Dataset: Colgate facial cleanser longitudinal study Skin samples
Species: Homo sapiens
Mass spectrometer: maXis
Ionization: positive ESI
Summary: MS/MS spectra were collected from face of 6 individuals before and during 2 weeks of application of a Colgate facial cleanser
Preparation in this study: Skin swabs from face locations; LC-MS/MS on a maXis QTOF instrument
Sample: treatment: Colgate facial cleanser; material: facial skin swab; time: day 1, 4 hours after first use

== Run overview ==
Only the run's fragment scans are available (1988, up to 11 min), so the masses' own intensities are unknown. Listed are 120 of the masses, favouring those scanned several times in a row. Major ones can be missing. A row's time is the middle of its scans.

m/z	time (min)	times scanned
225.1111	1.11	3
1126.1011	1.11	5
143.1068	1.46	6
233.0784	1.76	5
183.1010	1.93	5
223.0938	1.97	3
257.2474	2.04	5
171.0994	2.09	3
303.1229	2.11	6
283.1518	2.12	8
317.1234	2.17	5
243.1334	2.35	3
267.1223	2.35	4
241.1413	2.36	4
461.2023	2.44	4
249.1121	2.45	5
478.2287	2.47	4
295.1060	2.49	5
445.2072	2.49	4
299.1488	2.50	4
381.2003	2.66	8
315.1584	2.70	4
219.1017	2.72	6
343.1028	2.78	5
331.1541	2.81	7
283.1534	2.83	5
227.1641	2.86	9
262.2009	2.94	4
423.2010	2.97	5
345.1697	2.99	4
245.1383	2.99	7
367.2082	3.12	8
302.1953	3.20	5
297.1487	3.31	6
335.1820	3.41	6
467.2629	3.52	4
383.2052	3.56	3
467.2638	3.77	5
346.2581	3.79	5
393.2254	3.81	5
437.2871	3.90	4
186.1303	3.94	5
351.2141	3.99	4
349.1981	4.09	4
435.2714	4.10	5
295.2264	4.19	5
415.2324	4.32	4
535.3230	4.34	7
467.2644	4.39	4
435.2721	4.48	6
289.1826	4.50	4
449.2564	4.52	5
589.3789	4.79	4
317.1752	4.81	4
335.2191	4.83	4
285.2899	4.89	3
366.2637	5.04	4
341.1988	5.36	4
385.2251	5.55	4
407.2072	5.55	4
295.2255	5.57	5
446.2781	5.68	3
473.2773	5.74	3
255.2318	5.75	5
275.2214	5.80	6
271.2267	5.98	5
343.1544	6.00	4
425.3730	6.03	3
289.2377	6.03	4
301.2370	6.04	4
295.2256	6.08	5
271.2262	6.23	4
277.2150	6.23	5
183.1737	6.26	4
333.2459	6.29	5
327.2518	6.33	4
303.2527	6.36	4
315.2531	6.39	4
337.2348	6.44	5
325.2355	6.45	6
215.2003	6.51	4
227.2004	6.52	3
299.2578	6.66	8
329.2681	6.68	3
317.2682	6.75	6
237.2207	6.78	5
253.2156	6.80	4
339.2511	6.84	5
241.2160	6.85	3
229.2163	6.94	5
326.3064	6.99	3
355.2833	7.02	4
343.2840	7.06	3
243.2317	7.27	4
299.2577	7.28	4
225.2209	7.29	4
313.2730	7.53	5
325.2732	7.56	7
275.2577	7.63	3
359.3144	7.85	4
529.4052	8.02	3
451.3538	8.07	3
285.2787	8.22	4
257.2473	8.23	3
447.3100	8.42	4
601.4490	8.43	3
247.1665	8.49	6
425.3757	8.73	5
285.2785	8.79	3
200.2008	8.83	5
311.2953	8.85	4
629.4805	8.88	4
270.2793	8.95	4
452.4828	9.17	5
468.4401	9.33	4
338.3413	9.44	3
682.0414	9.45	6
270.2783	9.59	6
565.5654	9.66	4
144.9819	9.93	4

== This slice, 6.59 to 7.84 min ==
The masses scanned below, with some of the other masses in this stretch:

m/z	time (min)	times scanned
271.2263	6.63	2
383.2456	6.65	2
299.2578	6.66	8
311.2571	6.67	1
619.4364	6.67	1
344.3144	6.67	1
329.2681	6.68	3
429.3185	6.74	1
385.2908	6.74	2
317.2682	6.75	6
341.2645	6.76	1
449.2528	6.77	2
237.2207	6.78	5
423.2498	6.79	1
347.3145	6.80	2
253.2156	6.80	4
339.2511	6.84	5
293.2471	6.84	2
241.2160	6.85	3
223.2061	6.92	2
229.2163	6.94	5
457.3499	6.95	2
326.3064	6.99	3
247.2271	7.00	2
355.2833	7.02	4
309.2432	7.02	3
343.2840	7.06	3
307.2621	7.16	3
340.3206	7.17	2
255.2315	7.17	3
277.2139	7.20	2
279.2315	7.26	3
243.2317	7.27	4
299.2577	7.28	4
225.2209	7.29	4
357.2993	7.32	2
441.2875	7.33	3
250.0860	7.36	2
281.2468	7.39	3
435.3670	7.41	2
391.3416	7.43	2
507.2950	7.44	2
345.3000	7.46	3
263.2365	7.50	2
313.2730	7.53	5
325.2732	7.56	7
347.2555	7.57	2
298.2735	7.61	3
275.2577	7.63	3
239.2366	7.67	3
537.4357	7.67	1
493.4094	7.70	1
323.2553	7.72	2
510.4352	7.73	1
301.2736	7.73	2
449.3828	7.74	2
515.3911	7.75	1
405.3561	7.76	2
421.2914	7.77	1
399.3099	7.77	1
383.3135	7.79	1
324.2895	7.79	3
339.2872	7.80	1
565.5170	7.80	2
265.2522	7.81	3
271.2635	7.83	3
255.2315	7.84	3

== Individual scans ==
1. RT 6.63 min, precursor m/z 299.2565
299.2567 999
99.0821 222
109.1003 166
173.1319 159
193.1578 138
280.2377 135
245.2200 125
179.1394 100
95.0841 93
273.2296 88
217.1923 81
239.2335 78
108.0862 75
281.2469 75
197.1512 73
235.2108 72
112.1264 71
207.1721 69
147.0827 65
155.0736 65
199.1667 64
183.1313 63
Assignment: Tentative composition C18H35O3+.

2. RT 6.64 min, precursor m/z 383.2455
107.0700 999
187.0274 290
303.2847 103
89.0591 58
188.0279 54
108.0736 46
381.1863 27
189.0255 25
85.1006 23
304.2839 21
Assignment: [M+H]+ of C18H38O6S; probably 2-(2-tetradecoxyethoxy)ethyl hydrogen sulfate, CCCCCCCCCCCCCCOCCOCCOS(=O)(=O)O or a near isomer. Likely class: Organic sulfuric acids and derivatives.
Fragment ions:
- 187.0274: C4H11O6S+
- 107.0700: C4H11O3+
- 89.0591: C4H9O2+

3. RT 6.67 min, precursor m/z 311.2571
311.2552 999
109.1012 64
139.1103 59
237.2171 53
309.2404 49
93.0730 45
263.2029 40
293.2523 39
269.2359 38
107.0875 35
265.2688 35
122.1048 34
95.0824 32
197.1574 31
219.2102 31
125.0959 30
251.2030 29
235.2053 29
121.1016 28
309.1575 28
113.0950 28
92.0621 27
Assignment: Tentative composition C19H35O3+.

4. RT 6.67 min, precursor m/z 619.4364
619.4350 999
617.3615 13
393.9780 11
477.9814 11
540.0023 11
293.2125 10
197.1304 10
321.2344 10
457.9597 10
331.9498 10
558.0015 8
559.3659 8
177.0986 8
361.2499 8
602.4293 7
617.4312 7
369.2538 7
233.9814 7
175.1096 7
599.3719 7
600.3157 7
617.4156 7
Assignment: Tentative composition C31H64NaO10+. This ion alone may not settle the call.

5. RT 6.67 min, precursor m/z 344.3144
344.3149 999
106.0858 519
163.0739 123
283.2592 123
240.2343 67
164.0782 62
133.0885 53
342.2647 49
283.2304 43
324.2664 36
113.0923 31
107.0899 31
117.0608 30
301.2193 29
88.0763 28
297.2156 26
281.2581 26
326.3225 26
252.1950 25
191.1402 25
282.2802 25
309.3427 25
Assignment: Likely formula C20H41NO3 ([M+H]+, ion C20H42NO3+). Likely class: Fatty Acyls.
Fragment ions:
- 344.3149: C20H42NO3+ precursor
- 282.2802: C18H36NO+ loss of C2H6O2
- 106.0858: C4H12NO2+
- 88.0763: C4H10NO+
Ranked candidates for C20H41NO3 [M+H]+:
- N-[2-(2-hydroxyethoxy)ethyl]hexadecanamide, CCCCCCCCCCCCCCCC(=O)NCCOCCO 0.38
- N,N-bis(2-hydroxyethyl)hexadecanamide, CCCCCCCCCCCCCCCC(=O)N(CCO)CCO 0.14
- other 0.48

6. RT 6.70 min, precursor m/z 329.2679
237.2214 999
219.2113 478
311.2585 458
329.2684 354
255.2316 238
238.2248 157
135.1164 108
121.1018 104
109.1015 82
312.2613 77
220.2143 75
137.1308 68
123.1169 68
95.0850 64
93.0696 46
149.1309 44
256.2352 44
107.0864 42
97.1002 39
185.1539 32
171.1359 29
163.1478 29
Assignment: Probably MG 16:1, C19H36O4, as [M+H]+.
Fragment ions:
- 329.2684: C19H37O4+ precursor
- 311.2585: C19H35O3+ loss of H2O
- 255.2316: C16H31O2+ loss of C3H6O2
- 237.2214: C16H29O+ loss of C3H8O3
- 219.2113: C16H27+
- 149.1309: C11H17+
- 135.1164: C10H15+
- 123.1169: C9H15+
- 121.1018: C9H13+
- 109.1015: C8H13+
- 107.0864: C8H11+
- 95.0850: C7H11+
- 93.0696: C7H9+

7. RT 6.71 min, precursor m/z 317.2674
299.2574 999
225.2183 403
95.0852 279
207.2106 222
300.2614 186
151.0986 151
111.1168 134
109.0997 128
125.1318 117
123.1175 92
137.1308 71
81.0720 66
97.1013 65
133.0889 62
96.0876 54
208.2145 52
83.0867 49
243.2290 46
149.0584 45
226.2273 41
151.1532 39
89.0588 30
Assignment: Probably MG 15:0, C18H36O4, as [M+H]+.
Fragment ions:
- 299.2574: C18H35O3+ loss of H2O
- 207.2106: C15H27+
- 125.1318: C9H17+
- 123.1175: C9H15+
- 111.1168: C8H15+
- 109.0997: C8H13+
- 97.1013: C7H13+
- 95.0852: C7H11+
- 83.0867: C6H11+

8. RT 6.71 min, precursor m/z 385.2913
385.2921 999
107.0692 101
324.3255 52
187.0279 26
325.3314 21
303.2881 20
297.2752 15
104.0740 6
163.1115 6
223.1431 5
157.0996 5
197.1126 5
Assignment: Tentatively 3,6,9,12-Tetraoxatetracosan-1-ol, CCCCCCCCCCCCOCCOCCOCCOCCO or a related isomer (C20H42O5, [M+Na]+). This ion alone may not settle the call.
Fragment ions:
- 385.2921: C20H42NaO5+ precursor
- 303.2881: C18H39O3+ loss of C2H3NaO2
- 163.1115: C11H15O+
- 107.0692: C4H11O3+

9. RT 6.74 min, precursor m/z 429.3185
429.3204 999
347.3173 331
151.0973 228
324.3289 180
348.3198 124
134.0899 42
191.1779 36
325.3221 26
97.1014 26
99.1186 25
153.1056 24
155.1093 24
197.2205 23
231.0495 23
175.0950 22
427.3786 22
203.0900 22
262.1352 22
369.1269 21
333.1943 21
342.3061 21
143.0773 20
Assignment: Tentatively Laureth-5, CCCCCCCCCCCCOCCOCCOCCOCCOCCO or a related isomer (C22H46O6, [M+Na]+). This ion alone may not settle the call.
Fragment ions:
- 429.3204: C22H46NaO6+ precursor
- 347.3173: C20H43O4+ loss of C2H3NaO2
- 175.0950: C8H15O4+
- 151.0973: C6H15O4+
- 97.1014: C7H13+

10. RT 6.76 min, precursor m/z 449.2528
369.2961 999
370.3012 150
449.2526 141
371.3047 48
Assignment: [M+Na]+ of C20H42O7S; probably 2-[2-(2-tetradecoxyethoxy)ethoxy]ethyl hydrogen sulfate, CCCCCCCCCCCCCCOCCOCCOCCOS(=O)(=O)O or a near isomer. Likely class: Organic sulfuric acids and derivatives.
Fragment ions:
- 449.2526: C20H42NaO7S+ precursor
- 369.2961: C20H42NaO4+ loss of SO3

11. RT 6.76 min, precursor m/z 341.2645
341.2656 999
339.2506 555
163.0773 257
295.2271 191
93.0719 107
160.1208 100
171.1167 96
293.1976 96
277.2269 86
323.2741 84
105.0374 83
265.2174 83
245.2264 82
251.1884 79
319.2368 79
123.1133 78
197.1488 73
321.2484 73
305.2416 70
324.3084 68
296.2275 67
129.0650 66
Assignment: Composition C18H38NaO4+; not identified further. This ion alone may not settle the call.

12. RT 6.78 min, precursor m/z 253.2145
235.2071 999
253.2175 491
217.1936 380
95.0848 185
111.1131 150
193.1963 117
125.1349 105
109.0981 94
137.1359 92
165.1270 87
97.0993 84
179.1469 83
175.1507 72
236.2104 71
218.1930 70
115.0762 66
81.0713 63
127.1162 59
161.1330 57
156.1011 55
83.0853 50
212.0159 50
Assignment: Composition C16H29O2+; not identified further. A better scan would help confirm this.
Fragment ions:
- 253.2175: C16H29O2+ precursor
- 235.2071: C16H27O+ loss of H2O
- 217.1936: C16H25+ loss of 2 H2O
- 193.1963: C14H25+ loss of C2H4O2
- 165.1270: C11H17O+ loss of C5H12O
- 115.0762: C6H11O2+
- 95.0848: C7H11+
- 83.0853: C6H11+

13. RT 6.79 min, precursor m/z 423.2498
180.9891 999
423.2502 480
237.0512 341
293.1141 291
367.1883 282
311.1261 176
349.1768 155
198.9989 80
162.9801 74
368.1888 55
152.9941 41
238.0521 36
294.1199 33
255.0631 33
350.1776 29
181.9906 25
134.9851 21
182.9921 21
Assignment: [M+H]+ of C20H39O7P, probably dibutyl 2-dibutoxyphosphorylbutanedioate, CCCCOC(=O)CC(C(=O)OCCCC)P(=O)(OCCCC)OCCCC.
Fragment ions:
- 423.2502: C20H40O7P+ precursor
- 367.1883: C16H32O7P+ loss of C4H8
- 349.1768: C16H30O6P+ loss of C4H10O
- 311.1261: C12H24O7P+
- 293.1141: C12H22O6P+
- 237.0512: C8H14O6P+
- 198.9989: C4H8O7P+
- 180.9891: C4H6O6P+
- 162.9801: C4H4O5P+
- 152.9941: C3H6O5P+
Ranked candidates for C20H39O7P [M+H]+:
- dibutyl 2-dibutoxyphosphorylbutanedioate, CCCCOC(=O)CC(C(=O)OCCCC)P(=O)(OCCCC)OCCCC 0.76
- other 0.24

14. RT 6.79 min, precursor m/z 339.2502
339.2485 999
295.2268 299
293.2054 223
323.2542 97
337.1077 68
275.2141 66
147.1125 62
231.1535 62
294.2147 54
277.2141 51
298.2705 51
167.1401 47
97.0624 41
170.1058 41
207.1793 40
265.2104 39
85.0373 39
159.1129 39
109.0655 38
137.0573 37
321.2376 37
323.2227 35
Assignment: Low-mass fragments fit 109.0655 C7H9O+.

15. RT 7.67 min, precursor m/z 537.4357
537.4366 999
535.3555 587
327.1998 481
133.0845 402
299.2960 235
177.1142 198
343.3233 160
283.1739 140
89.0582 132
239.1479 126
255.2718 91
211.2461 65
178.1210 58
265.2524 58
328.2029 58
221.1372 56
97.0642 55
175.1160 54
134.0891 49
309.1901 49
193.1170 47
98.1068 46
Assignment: Tentative composition C29H61O8+.
Fragment ions:
- 537.4366: C29H61O8+ precursor
- 327.1998: C14H31O8+
- 309.1901: C14H29O7+
- 299.2960: C19H39O2+
- 283.1739: C12H27O7+
- 265.2524: C18H33O+
- 239.1479: C10H23O6+
- 97.0642: C6H9O+

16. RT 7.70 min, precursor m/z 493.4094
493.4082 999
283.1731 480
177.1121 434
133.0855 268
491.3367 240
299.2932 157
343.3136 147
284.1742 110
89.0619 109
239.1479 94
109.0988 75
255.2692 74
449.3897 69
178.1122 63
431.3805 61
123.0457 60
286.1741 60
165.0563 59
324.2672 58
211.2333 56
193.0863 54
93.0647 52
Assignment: Tentative composition C27H57O7+.
Fragment ions:
- 493.4082: C27H57O7+ precursor
- 299.2932: C19H39O2+
- 283.1731: C12H27O7+
- 255.2692: C17H35O+
- 239.1479: C10H23O6+
Ranked candidates for C27H56O7 [M+H]+:
- CCCCCCCCCCCCCCCOCCOCCOCCOCCOCCOCCO 0.14
- CC(C)CCCC(C)CCCC(C)CCOCCOCCOCCOCCOCCOCCO 0.03
- other 0.83

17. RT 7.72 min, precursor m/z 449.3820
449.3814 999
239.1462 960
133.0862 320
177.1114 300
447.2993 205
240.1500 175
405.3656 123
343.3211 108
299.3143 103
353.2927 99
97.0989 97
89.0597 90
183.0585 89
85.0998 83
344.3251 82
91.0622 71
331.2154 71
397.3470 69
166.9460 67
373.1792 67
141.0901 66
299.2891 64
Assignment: Composition C25H53O6+; not identified further. A better scan would help confirm this.

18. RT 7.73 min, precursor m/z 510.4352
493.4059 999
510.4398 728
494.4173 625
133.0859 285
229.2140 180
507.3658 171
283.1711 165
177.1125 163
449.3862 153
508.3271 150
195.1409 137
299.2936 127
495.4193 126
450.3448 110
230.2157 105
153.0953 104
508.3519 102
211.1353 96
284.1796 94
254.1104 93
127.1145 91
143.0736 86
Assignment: Tentative composition C27H60NO7+. A better scan would help confirm this.

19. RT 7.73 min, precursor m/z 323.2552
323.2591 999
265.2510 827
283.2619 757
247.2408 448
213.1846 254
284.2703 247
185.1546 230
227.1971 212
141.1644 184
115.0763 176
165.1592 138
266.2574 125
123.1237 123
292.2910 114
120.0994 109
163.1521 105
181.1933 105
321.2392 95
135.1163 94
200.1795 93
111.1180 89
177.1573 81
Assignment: Tentative composition C20H35O3+. A better scan would help confirm this.
Fragment ions:
- 323.2591: C20H35O3+ precursor
- 265.2510: C18H33O+ loss of C2H2O2
- 247.2408: C18H31+ loss of C2H4O3
- 213.1846: C13H25O2+
- 185.1546: C11H21O2+
- 181.1933: C13H25+
- 141.1644: C10H21+
- 135.1163: C10H15+
- 115.0763: C6H11O2+
- 111.1180: C8H15+

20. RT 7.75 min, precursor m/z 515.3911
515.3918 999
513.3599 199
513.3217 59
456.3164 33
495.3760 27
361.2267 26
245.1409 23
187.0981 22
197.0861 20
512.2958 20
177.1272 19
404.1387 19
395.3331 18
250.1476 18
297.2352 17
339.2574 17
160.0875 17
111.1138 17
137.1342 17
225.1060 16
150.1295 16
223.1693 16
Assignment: Tentative composition C27H56NaO7+. This ion alone may not settle the call.

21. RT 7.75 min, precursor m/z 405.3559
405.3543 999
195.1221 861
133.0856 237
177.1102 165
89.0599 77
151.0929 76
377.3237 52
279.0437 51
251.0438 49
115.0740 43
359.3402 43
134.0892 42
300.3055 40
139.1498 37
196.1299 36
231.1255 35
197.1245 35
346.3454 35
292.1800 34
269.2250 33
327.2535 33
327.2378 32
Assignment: Likely formula C23H48O5 ([M+H]+, ion C23H49O5+).
Fragment ions:
- 405.3543: C23H49O5+ precursor
- 377.3237: C21H45O5+ loss of C2H4
- 195.1221: C8H19O5+
- 115.0740: C6H11O2+

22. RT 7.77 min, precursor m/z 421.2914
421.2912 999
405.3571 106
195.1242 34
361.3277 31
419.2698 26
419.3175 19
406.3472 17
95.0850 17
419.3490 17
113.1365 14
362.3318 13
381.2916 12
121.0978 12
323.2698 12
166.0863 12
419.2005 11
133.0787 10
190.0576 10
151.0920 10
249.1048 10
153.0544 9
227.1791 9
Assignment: Tentative composition C23H42NaO5+. This ion alone may not settle the call.

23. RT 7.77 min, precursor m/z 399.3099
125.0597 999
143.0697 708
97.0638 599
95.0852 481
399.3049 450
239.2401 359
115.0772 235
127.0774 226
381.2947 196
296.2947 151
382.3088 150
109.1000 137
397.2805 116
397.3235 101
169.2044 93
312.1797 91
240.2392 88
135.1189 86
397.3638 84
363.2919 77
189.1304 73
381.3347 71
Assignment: Tentative composition C23H43O5+. A better scan would help confirm this.
Fragment ions:
- 143.0697: C7H11O3+
- 125.0597: C7H9O2+
- 109.1000: C8H13+
- 97.0638: C6H9O+
- 95.0852: C7H11+

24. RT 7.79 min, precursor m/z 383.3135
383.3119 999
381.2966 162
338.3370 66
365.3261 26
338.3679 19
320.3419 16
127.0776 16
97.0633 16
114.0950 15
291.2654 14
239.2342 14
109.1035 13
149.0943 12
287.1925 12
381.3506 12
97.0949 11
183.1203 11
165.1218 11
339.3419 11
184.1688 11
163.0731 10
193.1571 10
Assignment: Tentative composition C23H43O4+. A better scan would help confirm this.

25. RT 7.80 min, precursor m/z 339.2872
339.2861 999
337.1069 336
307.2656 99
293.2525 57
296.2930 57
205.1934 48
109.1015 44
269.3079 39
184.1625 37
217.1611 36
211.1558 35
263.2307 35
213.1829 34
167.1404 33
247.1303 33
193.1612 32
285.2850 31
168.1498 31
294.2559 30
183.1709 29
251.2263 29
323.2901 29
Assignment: Tentative composition C21H39O3+. A better scan would help confirm this.

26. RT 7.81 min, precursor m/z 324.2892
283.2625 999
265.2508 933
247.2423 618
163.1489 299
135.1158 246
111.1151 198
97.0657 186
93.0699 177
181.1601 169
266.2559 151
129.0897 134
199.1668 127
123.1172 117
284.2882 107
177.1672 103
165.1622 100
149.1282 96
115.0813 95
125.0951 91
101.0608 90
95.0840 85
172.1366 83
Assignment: Tentative composition C20H38NO2+.
Fragment ions:
- 283.2625: C18H35O2+ loss of C2H3N
- 265.2508: C18H33O+ loss of C2H5NO
- 247.2423: C18H31+ loss of C2H7NO2
- 165.1622: C12H21+
- 163.1489: C12H19+
- 135.1158: C10H15+
- 129.0897: C7H13O2+
- 125.0951: C8H13O+
- 123.1172: C9H15+
- 101.0608: C5H9O2+
- 97.0657: C6H9O+
- 95.0840: C7H11+
- 93.0699: C7H9+

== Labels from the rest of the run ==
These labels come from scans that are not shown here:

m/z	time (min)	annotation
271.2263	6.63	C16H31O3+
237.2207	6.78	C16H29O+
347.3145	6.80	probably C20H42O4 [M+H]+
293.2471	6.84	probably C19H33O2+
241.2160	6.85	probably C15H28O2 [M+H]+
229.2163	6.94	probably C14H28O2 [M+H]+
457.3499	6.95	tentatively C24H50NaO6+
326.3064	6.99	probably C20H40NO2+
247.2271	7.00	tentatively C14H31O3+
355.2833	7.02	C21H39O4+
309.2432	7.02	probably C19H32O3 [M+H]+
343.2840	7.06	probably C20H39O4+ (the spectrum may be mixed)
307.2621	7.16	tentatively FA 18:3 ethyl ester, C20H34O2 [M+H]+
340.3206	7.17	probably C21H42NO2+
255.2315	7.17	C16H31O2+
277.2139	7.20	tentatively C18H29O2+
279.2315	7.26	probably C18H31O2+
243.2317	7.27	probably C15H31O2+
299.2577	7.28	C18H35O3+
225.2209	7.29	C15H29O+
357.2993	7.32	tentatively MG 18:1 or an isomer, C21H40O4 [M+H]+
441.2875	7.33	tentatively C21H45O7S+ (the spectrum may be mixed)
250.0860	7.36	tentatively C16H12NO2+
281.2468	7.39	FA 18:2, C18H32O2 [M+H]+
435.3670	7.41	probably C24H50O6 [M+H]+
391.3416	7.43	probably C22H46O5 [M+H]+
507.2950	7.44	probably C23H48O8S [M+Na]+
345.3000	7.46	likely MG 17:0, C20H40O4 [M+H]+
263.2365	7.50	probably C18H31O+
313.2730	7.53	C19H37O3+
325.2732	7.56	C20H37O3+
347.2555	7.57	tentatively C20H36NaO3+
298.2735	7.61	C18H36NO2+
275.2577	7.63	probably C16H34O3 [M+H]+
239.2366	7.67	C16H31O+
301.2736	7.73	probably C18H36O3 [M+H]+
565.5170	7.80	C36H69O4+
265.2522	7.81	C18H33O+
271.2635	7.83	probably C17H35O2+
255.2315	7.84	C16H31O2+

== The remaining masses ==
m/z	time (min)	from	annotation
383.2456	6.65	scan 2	likely 2-(2-tetradecoxyethoxy)ethyl hydrogen sulfate or an isomer, C18H38O6S [M+H]+, usually a lab contaminant
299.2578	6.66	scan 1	tentatively C18H35O3+
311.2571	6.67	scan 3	tentatively C19H35O3+
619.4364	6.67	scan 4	tentatively C31H64NaO10+
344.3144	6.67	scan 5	probably C20H41NO3 [M+H]+
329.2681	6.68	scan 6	likely MG 16:1, C19H36O4 [M+H]+
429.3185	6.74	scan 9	tentatively Laureth-5 or an isomer, C22H46O6 [M+Na]+, usually a lab contaminant
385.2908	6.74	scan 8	tentatively 3,6,9,12-Tetraoxatetracosan-1-ol or an isomer, C20H42O5 [M+Na]+, usually a lab contaminant
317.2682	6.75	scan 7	likely MG 15:0, C18H36O4 [M+H]+
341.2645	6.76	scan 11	probably C18H38NaO4+, in a PEG-type series, so probably a contaminant
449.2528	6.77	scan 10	likely 2-[2-(2-tetradecoxyethoxy)ethoxy]ethyl hydrogen sulfate or an isomer, C20H42O7S [M+Na]+, usually a lab contaminant
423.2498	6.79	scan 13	likely dibutyl 2-dibutoxyphosphorylbutanedioate, C20H39O7P [M+H]+, usually a lab contaminant
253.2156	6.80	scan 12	probably C16H29O2+
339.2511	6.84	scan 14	unknown
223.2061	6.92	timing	probably [M+H-H2O]+ of the molecule that gives 241.2160 (C15H28O2)
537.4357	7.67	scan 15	tentatively C29H61O8+
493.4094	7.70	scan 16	tentatively C27H57O7+
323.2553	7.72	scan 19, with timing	tentatively C20H35O3+, though it may just be [M+Na]+ of the molecule that gives 301.2736 (C18H36O3)
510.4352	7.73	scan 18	tentatively C27H60NO7+
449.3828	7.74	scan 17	probably C25H53O6+
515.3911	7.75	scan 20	tentatively C27H56NaO7+
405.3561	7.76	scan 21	probably C23H48O5 [M+H]+
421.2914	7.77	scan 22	tentatively C23H42NaO5+
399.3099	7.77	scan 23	tentatively C23H43O5+
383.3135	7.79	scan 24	tentatively C23H43O4+
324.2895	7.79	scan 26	tentatively C20H38NO2+
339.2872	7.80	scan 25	tentatively C21H39O3+

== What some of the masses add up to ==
- At 6.85 min, 2 masses probably come from one molecule, C15H28O2: 241.2160 [M+H]+ and 223.2061 [M+H-H2O]+.